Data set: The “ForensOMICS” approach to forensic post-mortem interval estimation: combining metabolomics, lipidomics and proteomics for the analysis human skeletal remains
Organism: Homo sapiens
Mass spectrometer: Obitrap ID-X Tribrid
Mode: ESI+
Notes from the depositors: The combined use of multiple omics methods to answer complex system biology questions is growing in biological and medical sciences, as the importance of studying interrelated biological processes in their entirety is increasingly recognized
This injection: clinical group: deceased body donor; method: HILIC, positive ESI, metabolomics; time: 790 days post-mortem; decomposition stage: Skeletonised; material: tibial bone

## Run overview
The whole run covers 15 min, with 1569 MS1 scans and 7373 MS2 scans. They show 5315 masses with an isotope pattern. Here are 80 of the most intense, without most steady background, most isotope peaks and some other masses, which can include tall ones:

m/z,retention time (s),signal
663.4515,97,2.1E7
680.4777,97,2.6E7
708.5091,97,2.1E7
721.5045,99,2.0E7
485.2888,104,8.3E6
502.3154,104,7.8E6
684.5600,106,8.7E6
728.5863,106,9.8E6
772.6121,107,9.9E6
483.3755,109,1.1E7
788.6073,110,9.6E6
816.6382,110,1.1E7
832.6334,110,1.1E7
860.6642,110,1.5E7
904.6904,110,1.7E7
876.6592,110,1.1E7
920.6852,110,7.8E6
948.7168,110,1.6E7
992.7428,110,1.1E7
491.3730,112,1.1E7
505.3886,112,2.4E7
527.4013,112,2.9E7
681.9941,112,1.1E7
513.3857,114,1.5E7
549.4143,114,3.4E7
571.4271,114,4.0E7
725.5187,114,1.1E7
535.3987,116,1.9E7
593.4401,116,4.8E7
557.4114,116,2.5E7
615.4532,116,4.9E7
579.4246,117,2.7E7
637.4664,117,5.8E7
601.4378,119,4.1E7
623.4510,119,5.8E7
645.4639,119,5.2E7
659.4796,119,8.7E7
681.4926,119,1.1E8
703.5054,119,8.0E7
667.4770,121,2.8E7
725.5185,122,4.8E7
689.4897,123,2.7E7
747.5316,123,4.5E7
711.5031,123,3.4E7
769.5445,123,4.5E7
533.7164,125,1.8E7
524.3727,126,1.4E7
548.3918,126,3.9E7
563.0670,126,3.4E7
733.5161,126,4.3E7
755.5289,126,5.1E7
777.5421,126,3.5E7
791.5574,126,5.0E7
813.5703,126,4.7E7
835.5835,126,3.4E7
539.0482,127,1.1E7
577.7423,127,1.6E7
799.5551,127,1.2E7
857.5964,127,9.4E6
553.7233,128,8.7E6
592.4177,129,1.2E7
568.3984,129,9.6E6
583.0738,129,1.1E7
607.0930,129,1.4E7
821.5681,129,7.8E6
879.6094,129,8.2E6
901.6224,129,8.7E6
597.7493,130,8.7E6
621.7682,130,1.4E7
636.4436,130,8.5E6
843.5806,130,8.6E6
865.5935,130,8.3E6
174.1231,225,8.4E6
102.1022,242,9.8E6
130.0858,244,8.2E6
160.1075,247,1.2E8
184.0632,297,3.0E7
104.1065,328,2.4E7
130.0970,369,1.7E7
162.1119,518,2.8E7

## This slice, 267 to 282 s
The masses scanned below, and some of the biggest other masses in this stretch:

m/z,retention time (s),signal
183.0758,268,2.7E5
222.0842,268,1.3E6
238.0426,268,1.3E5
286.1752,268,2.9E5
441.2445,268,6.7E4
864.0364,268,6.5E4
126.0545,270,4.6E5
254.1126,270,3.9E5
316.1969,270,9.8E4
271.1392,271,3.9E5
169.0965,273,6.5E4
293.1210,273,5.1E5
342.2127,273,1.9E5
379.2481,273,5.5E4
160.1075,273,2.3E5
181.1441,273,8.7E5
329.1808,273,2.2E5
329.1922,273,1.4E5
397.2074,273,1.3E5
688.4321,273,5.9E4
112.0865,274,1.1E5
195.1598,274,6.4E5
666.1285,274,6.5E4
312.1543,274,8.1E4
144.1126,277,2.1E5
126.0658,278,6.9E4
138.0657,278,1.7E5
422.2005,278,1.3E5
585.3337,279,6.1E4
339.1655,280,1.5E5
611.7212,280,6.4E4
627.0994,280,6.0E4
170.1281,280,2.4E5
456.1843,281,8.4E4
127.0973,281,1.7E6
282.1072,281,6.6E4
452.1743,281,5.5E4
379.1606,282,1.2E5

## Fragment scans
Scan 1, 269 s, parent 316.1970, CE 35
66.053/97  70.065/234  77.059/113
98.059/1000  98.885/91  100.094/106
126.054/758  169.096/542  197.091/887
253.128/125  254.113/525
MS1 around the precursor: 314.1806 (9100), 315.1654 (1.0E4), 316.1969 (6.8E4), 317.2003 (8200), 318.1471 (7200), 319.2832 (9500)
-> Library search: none. No confident formula.

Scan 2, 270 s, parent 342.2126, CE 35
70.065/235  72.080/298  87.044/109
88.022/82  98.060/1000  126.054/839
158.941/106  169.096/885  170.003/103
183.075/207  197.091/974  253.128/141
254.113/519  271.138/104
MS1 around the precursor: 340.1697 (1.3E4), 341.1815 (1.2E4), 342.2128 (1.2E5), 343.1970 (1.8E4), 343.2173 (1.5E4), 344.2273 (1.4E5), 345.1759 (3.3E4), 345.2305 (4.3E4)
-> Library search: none. No confident formula.

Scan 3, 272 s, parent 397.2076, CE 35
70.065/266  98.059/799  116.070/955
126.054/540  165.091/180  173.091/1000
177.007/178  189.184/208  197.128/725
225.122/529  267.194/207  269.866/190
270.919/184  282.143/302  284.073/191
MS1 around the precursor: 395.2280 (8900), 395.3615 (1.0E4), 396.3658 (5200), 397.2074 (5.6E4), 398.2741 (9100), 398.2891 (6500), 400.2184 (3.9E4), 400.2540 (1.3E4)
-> C18H29N4O6+; most likely C18H28N4O6 as [M+H]+. No structure assigned.
Ranked candidates for C18H28N4O6 [M+H]+: CC(C)C(NC(=O)C1CCCN1C=O)C(=O)NCC(=O)N1CCCC1C(=O)O (in silico), p=0.20; something else, p=0.80
Peak assignments: 70.065 C4H8N+; 98.059 C5H8NO+; 116.070 C5H10NO2+; 126.054 C6H8NO2+; 165.091 C10H13O2+; 173.091 C7H13N2O3+; 189.184 C11H25O2+; 197.128 C10H17N2O2+; 225.122 C11H17N2O3+ (loss of C7H12N2O3); 267.194 C16H27O3+ (loss of C2H2N4O3); 282.143 C13H20N3O4+ (loss of C5H9NO2); 284.073 C10H12N4O6+•

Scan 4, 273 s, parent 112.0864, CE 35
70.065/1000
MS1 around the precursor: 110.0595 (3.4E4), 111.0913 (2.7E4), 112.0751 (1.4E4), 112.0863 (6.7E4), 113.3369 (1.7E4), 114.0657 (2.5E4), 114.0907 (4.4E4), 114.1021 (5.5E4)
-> Composition C5H10N3+; not identified further.
Peak assignments: 70.065 C4H8N+ (loss of CH2N2)

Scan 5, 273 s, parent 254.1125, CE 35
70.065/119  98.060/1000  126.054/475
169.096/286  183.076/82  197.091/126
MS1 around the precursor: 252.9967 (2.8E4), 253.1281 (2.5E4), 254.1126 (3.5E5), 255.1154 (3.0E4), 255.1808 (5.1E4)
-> Composition C11H16N3O4+; not identified further.
Peak assignments: 70.065 C4H8N+ (loss of C7H8N2O4); 98.060 C5H8NO+ (loss of C6H8N2O3); 126.054 C6H8NO2+ (loss of C5H8N2O2); 169.096 C8H13N2O2+ (loss of C3H3NO2); 183.076 C8H11N2O3+ (loss of C3H5NO); 197.091 C9H13N2O3+ (loss of C2H3NO)

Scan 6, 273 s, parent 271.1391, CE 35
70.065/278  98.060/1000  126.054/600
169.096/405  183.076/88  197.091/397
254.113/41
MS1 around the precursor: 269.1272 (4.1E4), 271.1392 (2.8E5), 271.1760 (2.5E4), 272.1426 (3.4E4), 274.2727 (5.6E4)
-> C11H19N4O4+; most likely C11H18N4O4 as [M+H]+. No structure assigned. Likely class: Carboxylic acids and derivatives.
Ranked candidates for C11H18N4O4 [M+H]+: CC(NC(=O)C1CCCN1C=O)C(=O)NCC(N)=O (in silico), p=0.15; something else, p=0.85
Peak assignments: 70.065 C4H8N+; 98.060 C5H8NO+ (loss of C6H11N3O3); 126.054 C6H8NO2+ (loss of C5H11N3O2); 169.096 C8H13N2O2+ (loss of C3H6N2O2); 183.076 C8H11N2O3+ (loss of C3H8N2O); 197.091 C9H13N2O3+ (loss of C2H6N2O); 254.113 C11H16N3O4+ (loss of NH3)

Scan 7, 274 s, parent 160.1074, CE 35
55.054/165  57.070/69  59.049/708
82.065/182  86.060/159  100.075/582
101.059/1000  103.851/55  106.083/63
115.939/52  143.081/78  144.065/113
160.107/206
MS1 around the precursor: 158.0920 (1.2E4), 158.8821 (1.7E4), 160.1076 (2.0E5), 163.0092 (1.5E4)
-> C6H14N3O2+; most likely C6H13N3O2 as [M+H]+. No structure assigned.
Ranked candidates for C6H13N3O2 [M+H]+: delta-guanidinovaleric acid, N=C(N)NCCCCC(=O)O, p=0.34; something else, p=0.66
Peak assignments: 55.054 C4H7+ (loss of C2H7N3O2); 57.070 C4H9+ (loss of C2H5N3O2); 59.049 C3H7O+ (loss of C3H7N3O); 82.065 C5H8N+ (loss of CH6N2O2); 86.060 C4H8NO+ (loss of C2H6N2O); 100.075 C5H10NO+ (loss of CH4N2O); 101.059 C5H9O2+ (loss of CH5N3); 143.081 C6H11N2O2+ (loss of NH3); 160.107 C6H14N3O2+ precursor

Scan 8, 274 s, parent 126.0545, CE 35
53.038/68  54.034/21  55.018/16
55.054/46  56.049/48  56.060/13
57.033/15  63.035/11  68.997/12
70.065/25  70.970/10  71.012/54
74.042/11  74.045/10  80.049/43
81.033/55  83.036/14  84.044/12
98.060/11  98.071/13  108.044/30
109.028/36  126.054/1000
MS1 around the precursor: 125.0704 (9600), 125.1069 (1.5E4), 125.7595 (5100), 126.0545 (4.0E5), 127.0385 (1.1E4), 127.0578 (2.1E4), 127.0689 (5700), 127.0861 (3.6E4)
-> Composition C6H8NO2+; not identified further.
Peak assignments: 53.038 C4H5+ (loss of C2H3NO2); 54.034 C3H4N+ (loss of C3H4O2); 55.018 C3H3O+ (loss of C3H5NO); 55.054 C4H7+ (loss of C2HNO2); 56.049 C3H6N+ (loss of C3H2O2); 57.033 C3H5O+ (loss of C3H3NO); 68.997 C3HO2+ (loss of C3H7N); 70.065 C4H8N+ (loss of C2O2); 71.012 C3H3O2+ (loss of C3H5N); 80.049 C5H6N+ (loss of CH2O2); 81.033 C5H5O+ (loss of CH3NO); 84.044 C4H6NO+ (loss of C2H2O); 98.060 C5H8NO+ (loss of CO); 108.044 C6H6NO+ (loss of H2O); 109.028 C6H5O2+ (loss of NH3); 126.054 C6H8NO2+ precursor

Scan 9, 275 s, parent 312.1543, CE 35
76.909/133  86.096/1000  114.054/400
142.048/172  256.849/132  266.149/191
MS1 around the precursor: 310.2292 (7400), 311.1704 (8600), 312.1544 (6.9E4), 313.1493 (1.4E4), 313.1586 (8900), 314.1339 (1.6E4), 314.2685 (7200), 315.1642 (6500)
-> Composition C14H22N3O5+; not identified further.
Peak assignments: 86.096 C5H12N+; 114.054 C5H8NO2+ (loss of C9H14N2O3); 142.048 C6H8NO3+ (loss of C8H14N2O2); 266.149 C13H20N3O3+ (loss of CH2O2)

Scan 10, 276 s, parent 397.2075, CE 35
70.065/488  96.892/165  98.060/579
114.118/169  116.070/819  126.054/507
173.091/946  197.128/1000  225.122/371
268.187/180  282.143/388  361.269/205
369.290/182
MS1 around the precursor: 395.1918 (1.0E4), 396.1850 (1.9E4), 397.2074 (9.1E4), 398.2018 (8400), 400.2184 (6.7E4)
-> C18H29N4O6+; most likely C18H28N4O6 as [M+H]+. No structure assigned. Likely class: Polypeptides.
Ranked candidates for C18H28N4O6 [M+H]+: CC(C)C(NC(=O)C1CCCN1C=O)C(=O)NCC(=O)N1CCCC1C(=O)O (in silico), p=0.20; something else, p=0.80
Peak assignments: 70.065 C4H8N+; 98.060 C5H8NO+; 116.070 C5H10NO2+; 126.054 C6H8NO2+; 173.091 C7H13N2O3+; 197.128 C10H17N2O2+; 225.122 C11H17N2O3+ (loss of C7H12N2O3); 282.143 C13H20N3O4+ (loss of C5H9NO2)

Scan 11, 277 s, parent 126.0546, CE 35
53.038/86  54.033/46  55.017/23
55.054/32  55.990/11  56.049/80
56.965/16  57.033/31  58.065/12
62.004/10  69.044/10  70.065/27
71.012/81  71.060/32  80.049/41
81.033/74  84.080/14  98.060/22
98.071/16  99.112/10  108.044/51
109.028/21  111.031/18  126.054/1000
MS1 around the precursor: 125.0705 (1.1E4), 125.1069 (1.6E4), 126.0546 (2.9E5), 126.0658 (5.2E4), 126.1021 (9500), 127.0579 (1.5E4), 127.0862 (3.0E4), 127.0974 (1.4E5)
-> Composition C6H8NO2+; not identified further.
Peak assignments: 53.038 C4H5+ (loss of C2H3NO2); 54.033 C3H4N+ (loss of C3H4O2); 55.017 C3H3O+ (loss of C3H5NO); 55.054 C4H7+ (loss of C2HNO2); 56.049 C3H6N+ (loss of C3H2O2); 57.033 C3H5O+ (loss of C3H3NO); 70.065 C4H8N+ (loss of C2O2); 71.012 C3H3O2+ (loss of C3H5N); 80.049 C5H6N+ (loss of CH2O2); 81.033 C5H5O+ (loss of CH3NO); 98.060 C5H8NO+ (loss of CO); 108.044 C6H6NO+ (loss of H2O); 109.028 C6H5O2+ (loss of NH3); 111.031 C5H5NO2+•; 126.054 C6H8NO2+ precursor

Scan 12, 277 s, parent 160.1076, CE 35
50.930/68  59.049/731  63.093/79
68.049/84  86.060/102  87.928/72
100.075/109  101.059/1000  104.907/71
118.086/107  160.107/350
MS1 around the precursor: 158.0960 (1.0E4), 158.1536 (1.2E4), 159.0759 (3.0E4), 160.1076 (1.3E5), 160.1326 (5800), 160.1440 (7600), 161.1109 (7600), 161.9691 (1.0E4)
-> C6H14N3O2+; most likely C6H13N3O2 as [M+H]+. No structure assigned. Likely class: Carboxylic acids and derivatives.
Ranked candidates for C6H13N3O2 [M+H]+: Guanidinobutyric acid methyl ester, COC(=O)CCCNC(=N)N, p=0.48; something else, p=0.52
Peak assignments: 59.049 C3H7O+ (loss of C3H7N3O); 68.049 C4H6N+ (loss of C2H8N2O2); 86.060 C4H8NO+ (loss of C2H6N2O); 100.075 C5H10NO+ (loss of CH4N2O); 101.059 C5H9O2+ (loss of CH5N3); 118.086 C5H12NO2+ (loss of CH2N2); 160.107 C6H14N3O2+ precursor

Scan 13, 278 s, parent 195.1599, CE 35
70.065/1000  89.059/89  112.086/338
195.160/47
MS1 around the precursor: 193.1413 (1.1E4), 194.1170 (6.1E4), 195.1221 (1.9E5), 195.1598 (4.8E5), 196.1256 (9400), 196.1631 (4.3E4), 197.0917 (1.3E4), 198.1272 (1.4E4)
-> Composition C10H19N4+; not identified further.
Peak assignments: 70.065 C4H8N+ (loss of C6H11N3); 112.086 C5H10N3+ (loss of C5H9N); 195.160 C10H19N4+ precursor

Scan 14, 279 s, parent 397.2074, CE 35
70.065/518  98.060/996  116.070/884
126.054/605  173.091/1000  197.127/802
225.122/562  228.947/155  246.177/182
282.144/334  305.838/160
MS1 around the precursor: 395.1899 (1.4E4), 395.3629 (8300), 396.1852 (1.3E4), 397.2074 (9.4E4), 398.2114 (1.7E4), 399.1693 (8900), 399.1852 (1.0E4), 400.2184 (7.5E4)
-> C18H29N4O6+; most likely C18H28N4O6 as [M+H]+. No structure assigned. Likely class: Polypeptides.
Ranked candidates for C18H28N4O6 [M+H]+: CC(C)C(NC(=O)C1CCCN1C=O)C(=O)NCC(=O)N1CCCC1C(=O)O (in silico), p=0.20; something else, p=0.80
Peak assignments: 70.065 C4H8N+; 98.060 C5H8NO+; 116.070 C5H10NO2+; 126.054 C6H8NO2+; 173.091 C7H13N2O3+; 197.127 C10H17N2O2+; 225.122 C11H17N2O3+ (loss of C7H12N2O3); 282.144 C13H20N3O4+ (loss of C5H9NO2)

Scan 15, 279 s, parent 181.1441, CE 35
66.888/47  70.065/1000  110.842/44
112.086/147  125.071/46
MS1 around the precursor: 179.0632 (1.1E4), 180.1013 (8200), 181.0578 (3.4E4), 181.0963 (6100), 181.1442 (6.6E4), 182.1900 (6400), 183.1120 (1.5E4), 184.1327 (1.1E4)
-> Composition C9H17N4+; not identified further.
Peak assignments: 70.065 C4H8N+ (loss of C5H9N3); 112.086 C5H10N3+ (loss of C4H7N)

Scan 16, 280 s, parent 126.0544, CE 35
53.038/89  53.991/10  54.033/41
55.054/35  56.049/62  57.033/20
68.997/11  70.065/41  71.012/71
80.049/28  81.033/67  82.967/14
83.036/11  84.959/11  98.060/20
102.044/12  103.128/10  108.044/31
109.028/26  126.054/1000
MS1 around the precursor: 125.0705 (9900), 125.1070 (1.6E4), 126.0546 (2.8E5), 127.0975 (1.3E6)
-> Composition C6H8NO2+; not identified further.
Peak assignments: 53.038 C4H5+ (loss of C2H3NO2); 54.033 C3H4N+ (loss of C3H4O2); 55.054 C4H7+ (loss of C2HNO2); 56.049 C3H6N+ (loss of C3H2O2); 57.033 C3H5O+ (loss of C3H3NO); 68.997 C3HO2+ (loss of C3H7N); 70.065 C4H8N+ (loss of C2O2); 71.012 C3H3O2+ (loss of C3H5N); 80.049 C5H6N+ (loss of CH2O2); 81.033 C5H5O+ (loss of CH3NO); 98.060 C5H8NO+ (loss of CO); 108.044 C6H6NO+ (loss of H2O); 109.028 C6H5O2+ (loss of NH3); 126.054 C6H8NO2+ precursor

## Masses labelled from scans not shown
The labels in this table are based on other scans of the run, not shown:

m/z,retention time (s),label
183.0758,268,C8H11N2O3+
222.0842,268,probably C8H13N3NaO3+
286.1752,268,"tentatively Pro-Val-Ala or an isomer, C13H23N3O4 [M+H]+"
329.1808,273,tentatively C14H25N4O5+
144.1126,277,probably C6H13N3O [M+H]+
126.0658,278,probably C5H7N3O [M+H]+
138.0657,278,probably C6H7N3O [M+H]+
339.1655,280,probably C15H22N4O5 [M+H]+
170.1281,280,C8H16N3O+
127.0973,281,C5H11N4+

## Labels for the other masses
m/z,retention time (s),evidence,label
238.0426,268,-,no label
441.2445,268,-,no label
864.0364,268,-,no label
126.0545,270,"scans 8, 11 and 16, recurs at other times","C6H8NO2+ (perhaps background, or a peak's tail)"
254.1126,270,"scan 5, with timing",probably [M+H-NH3]+ of the molecule that gives 271.1392 (C11H18N4O4)
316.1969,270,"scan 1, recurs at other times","no label (perhaps background, or a peak's tail)"
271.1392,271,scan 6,probably C11H18N4O4 [M+H]+
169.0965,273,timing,probably an in-source fragment of the molecule that gives 271.1392 (C11H18N4O4)
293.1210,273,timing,probably [M+Na]+ of the molecule that gives 271.1392 (C11H18N4O4)
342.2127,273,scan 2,no label
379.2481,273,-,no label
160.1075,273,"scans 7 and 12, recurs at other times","probably C6H13N3O2 [M+H]+ (perhaps background, or a peak's tail)"
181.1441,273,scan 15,C9H17N4+
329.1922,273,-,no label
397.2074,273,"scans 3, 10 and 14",probably C18H28N4O6 [M+H]+
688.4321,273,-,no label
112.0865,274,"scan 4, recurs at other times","C5H10N3+ (perhaps background, or a peak's tail)"
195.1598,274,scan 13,C10H19N4+
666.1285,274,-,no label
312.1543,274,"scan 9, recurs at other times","C14H22N3O5+ (perhaps background, or a peak's tail)"
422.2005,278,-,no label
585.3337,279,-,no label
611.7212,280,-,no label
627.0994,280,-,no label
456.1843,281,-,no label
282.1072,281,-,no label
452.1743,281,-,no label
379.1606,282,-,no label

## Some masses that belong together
- At 271 s, 4 masses probably come from one molecule, C11H18N4O4: 271.1392 [M+H]+, 293.1210 [M+Na]+, 254.1126 [M+H-NH3]+ and 169.0965 fragment.